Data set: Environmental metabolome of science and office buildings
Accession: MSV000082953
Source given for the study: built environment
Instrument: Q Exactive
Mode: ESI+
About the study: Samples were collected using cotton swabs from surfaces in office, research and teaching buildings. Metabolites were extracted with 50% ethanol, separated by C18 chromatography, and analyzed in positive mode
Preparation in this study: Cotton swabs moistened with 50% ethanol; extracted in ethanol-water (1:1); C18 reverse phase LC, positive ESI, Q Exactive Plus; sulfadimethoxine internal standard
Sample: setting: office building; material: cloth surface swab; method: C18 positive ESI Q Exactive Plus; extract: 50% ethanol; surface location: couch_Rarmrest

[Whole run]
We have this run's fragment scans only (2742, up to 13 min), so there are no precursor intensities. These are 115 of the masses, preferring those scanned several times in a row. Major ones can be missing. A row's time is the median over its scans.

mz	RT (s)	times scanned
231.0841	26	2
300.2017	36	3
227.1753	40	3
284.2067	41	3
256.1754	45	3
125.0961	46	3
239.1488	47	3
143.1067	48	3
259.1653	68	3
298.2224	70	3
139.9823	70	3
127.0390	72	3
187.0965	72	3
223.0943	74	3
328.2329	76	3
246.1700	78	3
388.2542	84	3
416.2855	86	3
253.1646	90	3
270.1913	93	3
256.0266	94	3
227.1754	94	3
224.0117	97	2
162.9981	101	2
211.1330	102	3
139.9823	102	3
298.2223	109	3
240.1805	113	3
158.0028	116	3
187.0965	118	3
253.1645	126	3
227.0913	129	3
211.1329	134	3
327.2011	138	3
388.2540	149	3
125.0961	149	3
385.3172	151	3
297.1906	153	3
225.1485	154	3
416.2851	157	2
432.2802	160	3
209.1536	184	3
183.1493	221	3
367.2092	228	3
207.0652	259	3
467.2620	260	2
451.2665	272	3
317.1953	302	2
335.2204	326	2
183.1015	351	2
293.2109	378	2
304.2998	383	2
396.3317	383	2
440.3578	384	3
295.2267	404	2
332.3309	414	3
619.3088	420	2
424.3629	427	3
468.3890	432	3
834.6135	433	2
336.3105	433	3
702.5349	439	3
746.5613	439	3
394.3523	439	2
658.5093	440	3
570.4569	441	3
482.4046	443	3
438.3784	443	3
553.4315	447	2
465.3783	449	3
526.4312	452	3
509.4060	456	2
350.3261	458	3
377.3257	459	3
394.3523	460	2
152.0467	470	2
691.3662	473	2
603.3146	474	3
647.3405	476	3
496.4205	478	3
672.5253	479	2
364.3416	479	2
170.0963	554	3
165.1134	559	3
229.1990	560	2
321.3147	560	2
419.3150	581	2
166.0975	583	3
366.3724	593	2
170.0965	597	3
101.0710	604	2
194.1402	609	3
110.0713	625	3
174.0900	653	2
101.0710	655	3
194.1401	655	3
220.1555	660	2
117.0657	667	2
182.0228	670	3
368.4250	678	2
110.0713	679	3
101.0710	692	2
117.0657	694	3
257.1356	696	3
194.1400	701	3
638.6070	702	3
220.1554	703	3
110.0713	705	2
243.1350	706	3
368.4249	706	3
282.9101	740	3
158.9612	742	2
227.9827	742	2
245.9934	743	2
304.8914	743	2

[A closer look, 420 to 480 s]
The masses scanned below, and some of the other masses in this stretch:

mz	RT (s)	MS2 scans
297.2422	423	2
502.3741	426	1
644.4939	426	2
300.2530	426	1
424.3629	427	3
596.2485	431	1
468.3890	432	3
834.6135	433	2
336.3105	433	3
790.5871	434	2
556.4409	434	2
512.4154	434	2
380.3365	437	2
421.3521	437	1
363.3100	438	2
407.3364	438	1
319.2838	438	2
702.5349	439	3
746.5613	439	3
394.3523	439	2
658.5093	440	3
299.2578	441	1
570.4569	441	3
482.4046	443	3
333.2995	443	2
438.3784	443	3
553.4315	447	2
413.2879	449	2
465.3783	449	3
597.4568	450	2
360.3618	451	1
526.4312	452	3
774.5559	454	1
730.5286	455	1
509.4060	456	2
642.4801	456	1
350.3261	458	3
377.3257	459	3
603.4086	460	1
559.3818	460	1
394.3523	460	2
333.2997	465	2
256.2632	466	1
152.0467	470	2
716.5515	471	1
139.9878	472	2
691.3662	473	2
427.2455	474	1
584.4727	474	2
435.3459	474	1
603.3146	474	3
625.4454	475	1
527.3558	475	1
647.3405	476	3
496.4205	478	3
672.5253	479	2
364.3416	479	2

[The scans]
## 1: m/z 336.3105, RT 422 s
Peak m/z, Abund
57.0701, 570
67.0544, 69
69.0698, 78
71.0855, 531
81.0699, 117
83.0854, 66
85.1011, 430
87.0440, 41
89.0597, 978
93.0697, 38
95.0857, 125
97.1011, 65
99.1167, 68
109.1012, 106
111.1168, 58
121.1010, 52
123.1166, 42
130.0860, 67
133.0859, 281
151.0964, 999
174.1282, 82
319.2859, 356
Assigned product ions: 151.0964 C6H15O4+, 57.0701 C4H9+. Likely Triethylene Glycol Monododecyl Ether, CCCCCCCCCCCCOCCOCCOCCO or a close isomer (C18H38O4, [M+NH4]+). Confidence 0.78. Likely class: Organooxygen compounds.

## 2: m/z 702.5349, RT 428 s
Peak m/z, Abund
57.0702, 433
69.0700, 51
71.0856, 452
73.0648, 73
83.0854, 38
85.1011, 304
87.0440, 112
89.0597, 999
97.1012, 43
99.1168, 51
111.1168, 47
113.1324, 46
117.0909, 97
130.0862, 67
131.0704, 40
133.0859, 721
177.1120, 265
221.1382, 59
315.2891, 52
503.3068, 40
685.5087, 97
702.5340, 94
Peaks explained: 177.1120 C8H17O4+, 133.0859 C6H13O3+, 89.0597 C4H9O2+, 85.1011 C6H13+, 71.0856 C5H11+, 57.0702 C4H9+. C35H76NO12+; most likely C35H72O12 as [M+NH4]+. No structure assigned. Confidence 0.96.

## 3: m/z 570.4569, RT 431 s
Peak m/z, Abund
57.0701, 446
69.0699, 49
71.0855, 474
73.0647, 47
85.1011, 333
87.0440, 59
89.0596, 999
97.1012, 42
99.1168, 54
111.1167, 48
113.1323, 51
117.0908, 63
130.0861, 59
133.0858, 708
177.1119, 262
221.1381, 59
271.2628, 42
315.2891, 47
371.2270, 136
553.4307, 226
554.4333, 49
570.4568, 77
Peaks explained: 133.0858 C6H13O3+, 89.0596 C4H9O2+, 71.0855 C5H11+, 57.0701 C4H9+. The ion is C29H64NO9+. Confidence 1.00.

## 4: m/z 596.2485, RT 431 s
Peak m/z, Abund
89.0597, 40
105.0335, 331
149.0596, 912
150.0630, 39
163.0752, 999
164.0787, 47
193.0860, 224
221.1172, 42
C32H38NO10+; most likely C32H34O10 as [M+NH4]+. No structure assigned. Confidence 0.90.

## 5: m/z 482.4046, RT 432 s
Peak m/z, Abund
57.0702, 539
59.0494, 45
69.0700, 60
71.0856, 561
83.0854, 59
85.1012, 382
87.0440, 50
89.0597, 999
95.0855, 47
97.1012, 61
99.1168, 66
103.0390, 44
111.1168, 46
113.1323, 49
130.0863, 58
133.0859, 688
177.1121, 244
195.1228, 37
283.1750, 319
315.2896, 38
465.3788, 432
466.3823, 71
Assigned ions: 465.3788 C25H53O7+, 283.1750 C12H27O7+, 99.1168 C7H15+, 85.1012 C6H13+, 71.0856 C5H11+, 57.0702 C4H9+. C25H56NO7+; most likely C25H52O7 as [M+NH4]+. No structure assigned. Confidence 0.99.

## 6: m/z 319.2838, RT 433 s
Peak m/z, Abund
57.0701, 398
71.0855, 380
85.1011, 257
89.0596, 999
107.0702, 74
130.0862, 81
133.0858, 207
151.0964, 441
Fragment formulas: 151.0964 C6H15O4+, 107.0702 C4H11O3+, 85.1011 C6H13+, 71.0855 C5H11+, 57.0701 C4H9+. Neutral formula C18H38O4 ([M+H]+); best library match Triethylene Glycol Monododecyl Ether, SMILES CCCCCCCCCCCCOCCOCCOCCO. Branching and double-bond position are not determined by this spectrum.

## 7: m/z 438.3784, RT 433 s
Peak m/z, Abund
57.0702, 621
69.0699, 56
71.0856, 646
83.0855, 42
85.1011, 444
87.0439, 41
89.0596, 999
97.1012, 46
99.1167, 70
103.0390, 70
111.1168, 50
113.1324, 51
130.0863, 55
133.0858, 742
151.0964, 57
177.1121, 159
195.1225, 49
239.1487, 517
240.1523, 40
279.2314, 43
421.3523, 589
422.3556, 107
Assigned product ions: 421.3523 C23H49O6+, 239.1487 C10H23O6+, 99.1167 C7H15+, 85.1011 C6H13+, 71.0856 C5H11+, 57.0702 C4H9+. C23H52NO6+; most likely C23H48O6 as [M+NH4]+. No structure assigned. Confidence 0.98. Likely class: Organooxygen compounds.

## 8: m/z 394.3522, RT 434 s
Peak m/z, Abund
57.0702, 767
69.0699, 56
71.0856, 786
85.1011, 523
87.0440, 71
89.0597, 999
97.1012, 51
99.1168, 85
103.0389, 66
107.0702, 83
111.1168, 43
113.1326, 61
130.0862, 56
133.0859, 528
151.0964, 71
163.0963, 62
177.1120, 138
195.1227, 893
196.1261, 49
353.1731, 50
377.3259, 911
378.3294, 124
Assigned ions: 377.3259 C21H45O5+, 195.1227 C8H19O5+. C21H48NO5+; most likely C21H44O5 as [M+NH4]+. No structure assigned. Confidence 0.99.

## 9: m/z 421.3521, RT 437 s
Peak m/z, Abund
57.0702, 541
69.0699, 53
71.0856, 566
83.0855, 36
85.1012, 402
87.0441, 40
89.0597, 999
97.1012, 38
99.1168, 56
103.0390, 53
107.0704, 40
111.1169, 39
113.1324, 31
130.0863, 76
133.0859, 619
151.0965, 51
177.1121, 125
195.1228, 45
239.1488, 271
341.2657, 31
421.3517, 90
Fragment formulas: 71.0856 C5H11+, 57.0702 C4H9+. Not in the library, but it fragments like Laureth-5 (CCCCCCCCCCCCOCCOCCOCCOCCOCCO) offset by +14.0157 = +CH2. (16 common, 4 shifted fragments) Formula C23H48O6, [M+H]+. Likely change: one more CH2 (methylated form or homolog). Treat the relationship as a lead only.

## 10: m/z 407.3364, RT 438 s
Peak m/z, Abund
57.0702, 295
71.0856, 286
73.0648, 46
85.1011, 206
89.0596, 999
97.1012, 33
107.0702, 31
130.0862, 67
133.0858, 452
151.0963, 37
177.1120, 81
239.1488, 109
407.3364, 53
Assigned product ions: 239.1488 C10H23O6+, 151.0963 C6H15O4+, 85.1011 C6H13+, 73.0648 C4H9O+, 71.0856 C5H11+, 57.0702 C4H9+. C22H46O6, seen as [M+H]+. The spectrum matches Laureth-5, CCCCCCCCCCCCOCCOCCOCCOCCOCCO (MSI level 2). Chain isomers are possible.

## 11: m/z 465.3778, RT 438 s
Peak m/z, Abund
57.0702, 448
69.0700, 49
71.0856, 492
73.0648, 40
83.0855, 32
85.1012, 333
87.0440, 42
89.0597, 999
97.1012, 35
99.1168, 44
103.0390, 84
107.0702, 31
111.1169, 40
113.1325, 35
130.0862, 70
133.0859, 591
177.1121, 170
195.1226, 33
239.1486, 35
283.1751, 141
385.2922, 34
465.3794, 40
Assigned product ions: 71.0856 C5H11+, 57.0702 C4H9+. C25H53O7+; most likely C25H52O7 as [M+H]+. No structure assigned. Confidence 0.97.

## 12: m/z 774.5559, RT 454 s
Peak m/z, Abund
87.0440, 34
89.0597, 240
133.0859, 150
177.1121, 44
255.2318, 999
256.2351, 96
Peaks explained: 255.2318 C16H31O2+, 133.0859 C6H13O3+, 89.0597 C4H9O2+. Likely CCCCCCCCCCCCCC(=O)OCCOCCOCCOCCOCCOCCOCCOCCOCCOCCOCCOCCO or a close isomer (C38H76O14, [M+NH4]+). Confidence 0.71.

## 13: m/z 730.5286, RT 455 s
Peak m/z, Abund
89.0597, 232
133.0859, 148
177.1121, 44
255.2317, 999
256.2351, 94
Assigned ions: 255.2317 C16H31O2+, 177.1121 C8H17O4+, 133.0859 C6H13O3+, 89.0597 C4H9O2+. Likely CCCCCCCCCCCCCC(=O)OCCOCCOCCOCCOCCOCCOCCOCCOCCOCCOCCO or a close isomer (C36H72O13, [M+NH4]+). Confidence 0.74.

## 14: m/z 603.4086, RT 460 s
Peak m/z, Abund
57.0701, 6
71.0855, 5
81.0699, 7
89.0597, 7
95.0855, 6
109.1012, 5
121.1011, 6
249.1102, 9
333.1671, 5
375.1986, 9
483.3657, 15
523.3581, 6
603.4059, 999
Ion formula probably C30H60NaO10+. This ion alone may not settle the call. Confidence 0.68.

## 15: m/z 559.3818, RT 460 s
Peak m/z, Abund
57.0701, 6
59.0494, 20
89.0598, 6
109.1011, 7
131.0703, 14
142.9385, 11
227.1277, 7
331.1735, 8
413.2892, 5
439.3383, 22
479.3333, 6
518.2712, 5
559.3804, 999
Tentatively CCCCCCCCCCCCCC(=O)OCCOCCOCCOCCOCCOCCOCCO or a related isomer (C28H56O9, [M+Na]+). This ion alone may not settle the call. Confidence 0.53.

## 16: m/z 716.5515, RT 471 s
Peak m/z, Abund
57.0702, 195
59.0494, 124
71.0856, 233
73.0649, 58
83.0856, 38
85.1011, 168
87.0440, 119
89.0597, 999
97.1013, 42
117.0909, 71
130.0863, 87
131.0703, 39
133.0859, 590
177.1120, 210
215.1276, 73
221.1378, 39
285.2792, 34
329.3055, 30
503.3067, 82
Peaks explained: 133.0859 C6H13O3+, 89.0597 C4H9O2+, 71.0856 C5H11+. Tentatively CCCCCCCCCCCCCCOCCOCCOCCOCCOCCOCCOCCOCCOCCOCCOCCO or a related isomer (C36H74O12, [M+NH4]+). Confidence 0.55.

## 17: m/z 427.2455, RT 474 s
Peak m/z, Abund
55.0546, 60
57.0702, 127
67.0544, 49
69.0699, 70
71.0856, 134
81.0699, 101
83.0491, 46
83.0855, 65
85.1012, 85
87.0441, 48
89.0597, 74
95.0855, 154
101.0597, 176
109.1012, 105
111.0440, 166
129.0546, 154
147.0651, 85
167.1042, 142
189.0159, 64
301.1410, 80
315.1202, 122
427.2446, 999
C24H36NaO5+; most likely C24H36O5 as [M+Na]+. No structure assigned. This scan alone may not settle the call. Confidence 0.91.
Chance of each structure for C24H36O5 [M+Na]+:
- CCCCC(CC)COC(=O)c1ccccc1C(=O)OCC(CC)CCC(C)=O (in silico), p=0.08
- 2-O-octanoyl 1-O-octyl benzene-1,2-dicarboxylate, CCCCCCCCOC(=O)c1ccccc1C(=O)OC(=O)CCCCCCC, p=0.04
- something else, p=0.88

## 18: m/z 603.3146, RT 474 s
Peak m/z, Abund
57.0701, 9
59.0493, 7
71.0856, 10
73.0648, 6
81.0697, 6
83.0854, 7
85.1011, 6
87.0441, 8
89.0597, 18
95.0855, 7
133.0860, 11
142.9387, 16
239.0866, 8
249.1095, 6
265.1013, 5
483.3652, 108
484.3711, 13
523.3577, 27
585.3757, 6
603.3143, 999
Neutral losses: SO3 to 523.3577. Low-mass fragments fit 133.0860 C6H13O3+, 89.0597 C4H9O2+, 87.0441 C4H7O2+, 71.0856 C5H11+, 57.0701 C4H9+. Commonly read as 89.0597 (polyethylene glycol unit), though other structures fit.

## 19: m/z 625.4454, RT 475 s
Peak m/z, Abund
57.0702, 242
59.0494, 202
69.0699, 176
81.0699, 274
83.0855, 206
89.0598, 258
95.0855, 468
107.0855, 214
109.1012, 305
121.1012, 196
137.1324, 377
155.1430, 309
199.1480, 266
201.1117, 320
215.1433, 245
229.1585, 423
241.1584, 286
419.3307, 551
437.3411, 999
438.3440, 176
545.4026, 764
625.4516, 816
Low-mass fragments fit 155.1430 C10H19O+, 137.1324 C10H17+, 109.1012 C8H13+, 95.0855 C7H11+, 81.0699 C6H9+.

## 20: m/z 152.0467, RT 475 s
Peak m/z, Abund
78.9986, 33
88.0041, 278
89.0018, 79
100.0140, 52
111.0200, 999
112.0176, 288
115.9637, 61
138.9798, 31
Ranked ion formulas (unconfirmed): C4H11NO3P+ 0.09.

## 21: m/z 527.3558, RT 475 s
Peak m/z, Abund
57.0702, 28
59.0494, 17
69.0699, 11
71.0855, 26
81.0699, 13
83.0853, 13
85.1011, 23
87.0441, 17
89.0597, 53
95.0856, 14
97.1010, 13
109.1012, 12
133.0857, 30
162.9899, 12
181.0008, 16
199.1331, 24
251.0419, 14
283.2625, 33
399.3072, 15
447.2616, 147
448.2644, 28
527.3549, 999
Low-mass fragments fit 133.0857 C6H13O3+, 89.0597 C4H9O2+, 85.1011 C6H13+, 71.0855 C5H11+, 57.0702 C4H9+. Commonly read as 133.0857 (polyethylene glycol unit), 89.0597 (polyethylene glycol unit), though other structures fit.

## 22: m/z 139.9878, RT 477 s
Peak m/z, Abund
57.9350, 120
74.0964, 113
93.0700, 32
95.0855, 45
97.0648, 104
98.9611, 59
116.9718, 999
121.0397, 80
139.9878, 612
Likely inorganic or metal-containing ion. This scan alone may not settle the call. Confidence 0.78.

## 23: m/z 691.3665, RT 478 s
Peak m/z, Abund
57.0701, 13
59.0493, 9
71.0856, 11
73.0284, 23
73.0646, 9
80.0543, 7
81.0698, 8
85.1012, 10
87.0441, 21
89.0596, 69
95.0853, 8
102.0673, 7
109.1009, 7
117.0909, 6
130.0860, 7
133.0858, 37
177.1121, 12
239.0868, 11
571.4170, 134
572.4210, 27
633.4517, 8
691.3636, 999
Low-mass fragments fit 133.0858 C6H13O3+, 89.0596 C4H9O2+, 87.0441 C4H7O2+, 73.0284 C3H5O2+, 57.0701 C4H9+. Commonly read as 133.0858 (polyethylene glycol unit), 89.0596 (polyethylene glycol unit), though other structures fit.

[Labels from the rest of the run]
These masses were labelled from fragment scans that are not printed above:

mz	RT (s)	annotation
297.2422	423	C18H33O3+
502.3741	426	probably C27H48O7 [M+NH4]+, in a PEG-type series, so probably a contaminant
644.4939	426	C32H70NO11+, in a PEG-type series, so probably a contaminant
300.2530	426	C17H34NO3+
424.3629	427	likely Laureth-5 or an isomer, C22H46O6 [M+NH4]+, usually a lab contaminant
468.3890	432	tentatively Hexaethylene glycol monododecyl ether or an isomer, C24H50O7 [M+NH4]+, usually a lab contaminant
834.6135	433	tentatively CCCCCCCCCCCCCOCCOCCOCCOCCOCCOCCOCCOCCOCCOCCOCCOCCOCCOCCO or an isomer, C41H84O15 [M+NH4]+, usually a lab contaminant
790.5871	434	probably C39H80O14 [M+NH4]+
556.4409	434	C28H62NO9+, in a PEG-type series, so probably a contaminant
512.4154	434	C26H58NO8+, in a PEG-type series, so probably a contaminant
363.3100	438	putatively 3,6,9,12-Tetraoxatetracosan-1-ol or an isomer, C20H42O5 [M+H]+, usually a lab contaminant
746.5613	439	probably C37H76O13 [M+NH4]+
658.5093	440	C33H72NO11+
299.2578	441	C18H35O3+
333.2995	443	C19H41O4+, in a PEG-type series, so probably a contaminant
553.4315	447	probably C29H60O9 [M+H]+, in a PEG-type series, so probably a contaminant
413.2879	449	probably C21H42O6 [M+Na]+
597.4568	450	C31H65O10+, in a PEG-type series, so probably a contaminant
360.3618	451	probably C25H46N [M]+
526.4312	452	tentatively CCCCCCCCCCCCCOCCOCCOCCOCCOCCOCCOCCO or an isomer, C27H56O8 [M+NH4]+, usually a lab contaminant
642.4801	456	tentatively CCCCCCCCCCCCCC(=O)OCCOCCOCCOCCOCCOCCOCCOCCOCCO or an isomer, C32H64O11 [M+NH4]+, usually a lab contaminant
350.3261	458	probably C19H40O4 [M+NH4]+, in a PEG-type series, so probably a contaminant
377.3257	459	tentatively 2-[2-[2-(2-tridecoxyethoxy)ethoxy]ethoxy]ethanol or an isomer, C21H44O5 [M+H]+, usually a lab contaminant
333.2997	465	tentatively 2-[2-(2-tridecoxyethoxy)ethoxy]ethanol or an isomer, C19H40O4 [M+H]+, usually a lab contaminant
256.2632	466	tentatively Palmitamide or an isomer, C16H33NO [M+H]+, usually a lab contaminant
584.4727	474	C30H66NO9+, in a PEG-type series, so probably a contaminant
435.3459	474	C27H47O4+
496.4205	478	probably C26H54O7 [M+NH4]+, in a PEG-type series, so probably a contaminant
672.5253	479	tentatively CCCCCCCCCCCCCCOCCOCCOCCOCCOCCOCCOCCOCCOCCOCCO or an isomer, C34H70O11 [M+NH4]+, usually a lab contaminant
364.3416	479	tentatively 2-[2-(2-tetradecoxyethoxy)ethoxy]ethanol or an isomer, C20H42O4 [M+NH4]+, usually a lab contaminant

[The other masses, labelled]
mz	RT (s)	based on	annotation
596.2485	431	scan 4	probably C32H34O10 [M+NH4]+
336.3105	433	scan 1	likely Triethylene Glycol Monododecyl Ether or an isomer, C18H38O4 [M+NH4]+, usually a lab contaminant
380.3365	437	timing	probably [M+NH4]+ of the molecule that gives 363.3100 (putatively 3,6,9,12-Tetraoxatetracosan-1-ol or an isomer), usually a lab contaminant
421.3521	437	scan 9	probably C23H48O6 [M+H]+, in a PEG-type series, so probably a contaminant
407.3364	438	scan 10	putatively Laureth-5 or an isomer, C22H46O6 [M+H]+, usually a lab contaminant
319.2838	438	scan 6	putatively Triethylene Glycol Monododecyl Ether or an isomer, C18H38O4 [M+H]+, usually a lab contaminant
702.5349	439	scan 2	probably C35H72O12 [M+NH4]+
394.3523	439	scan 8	probably C21H44O5 [M+NH4]+, in a PEG-type series, so probably a contaminant
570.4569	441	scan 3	C29H64NO9+, in a PEG-type series, so probably a contaminant
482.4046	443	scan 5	probably C25H52O7 [M+NH4]+, in a PEG-type series, so probably a contaminant
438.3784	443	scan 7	probably C23H48O6 [M+NH4]+, in a PEG-type series, so probably a contaminant
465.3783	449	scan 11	probably C25H52O7 [M+H]+, in a PEG-type series, so probably a contaminant
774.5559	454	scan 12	likely CCCCCCCCCCCCCC(=O)OCCOCCOCCOCCOCCOCCOCCOCCOCCOCCOCCOCCO or an isomer, C38H76O14 [M+NH4]+, usually a lab contaminant
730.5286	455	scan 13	likely CCCCCCCCCCCCCC(=O)OCCOCCOCCOCCOCCOCCOCCOCCOCCOCCOCCO or an isomer, C36H72O13 [M+NH4]+, usually a lab contaminant
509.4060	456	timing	probably [M+H]+ of the molecule that gives 526.4312 (tentatively CCCCCCCCCCCCCOCCOCCOCCOCCOCCOCCOCCO or an isomer), usually a lab contaminant
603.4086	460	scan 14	tentatively C30H60NaO10+
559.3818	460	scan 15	tentatively CCCCCCCCCCCCCC(=O)OCCOCCOCCOCCOCCOCCOCCO or an isomer, C28H56O9 [M+Na]+, usually a lab contaminant
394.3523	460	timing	probably [M+NH4]+ of the molecule that gives 377.3257 (C21H44O5), usually a lab contaminant
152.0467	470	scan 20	unlabelled
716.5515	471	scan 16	tentatively CCCCCCCCCCCCCCOCCOCCOCCOCCOCCOCCOCCOCCOCCOCCOCCO or an isomer, C36H74O12 [M+NH4]+, usually a lab contaminant
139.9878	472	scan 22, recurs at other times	probably an inorganic or metal-containing ion (perhaps background, or a peak's tail)
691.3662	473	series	probably an ethoxylated polymer, one of a series 44.026 Da apart in neutral mass
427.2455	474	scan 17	probably C24H36O5 [M+Na]+
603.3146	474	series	probably an ethoxylated polymer, one of a series 44.026 Da apart in neutral mass
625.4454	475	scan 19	unlabelled
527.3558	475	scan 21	unlabelled
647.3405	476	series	probably an ethoxylated polymer, one of a series 44.026 Da apart in neutral mass

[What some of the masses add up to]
- At 438 s, 2 masses probably come from one molecule, putatively 3,6,9,12-Tetraoxatetracosan-1-ol or an isomer (C20H42O5), usually a lab contaminant: 363.3100 [M+H]+ and 380.3365 [M+NH4]+.
- At 452 s, 2 masses probably come from one molecule, tentatively CCCCCCCCCCCCCOCCOCCOCCOCCOCCOCCOCCO or an isomer (C27H56O8), usually a lab contaminant: 526.4312 [M+NH4]+ and 509.4060 [M+H]+.
- At 459 s, 2 masses probably come from one molecule, tentatively 2-[2-[2-(2-tridecoxyethoxy)ethoxy]ethoxy]ethanol or an isomer (C21H44O5), usually a lab contaminant: 377.3257 [M+H]+ and 394.3523 [M+NH4]+.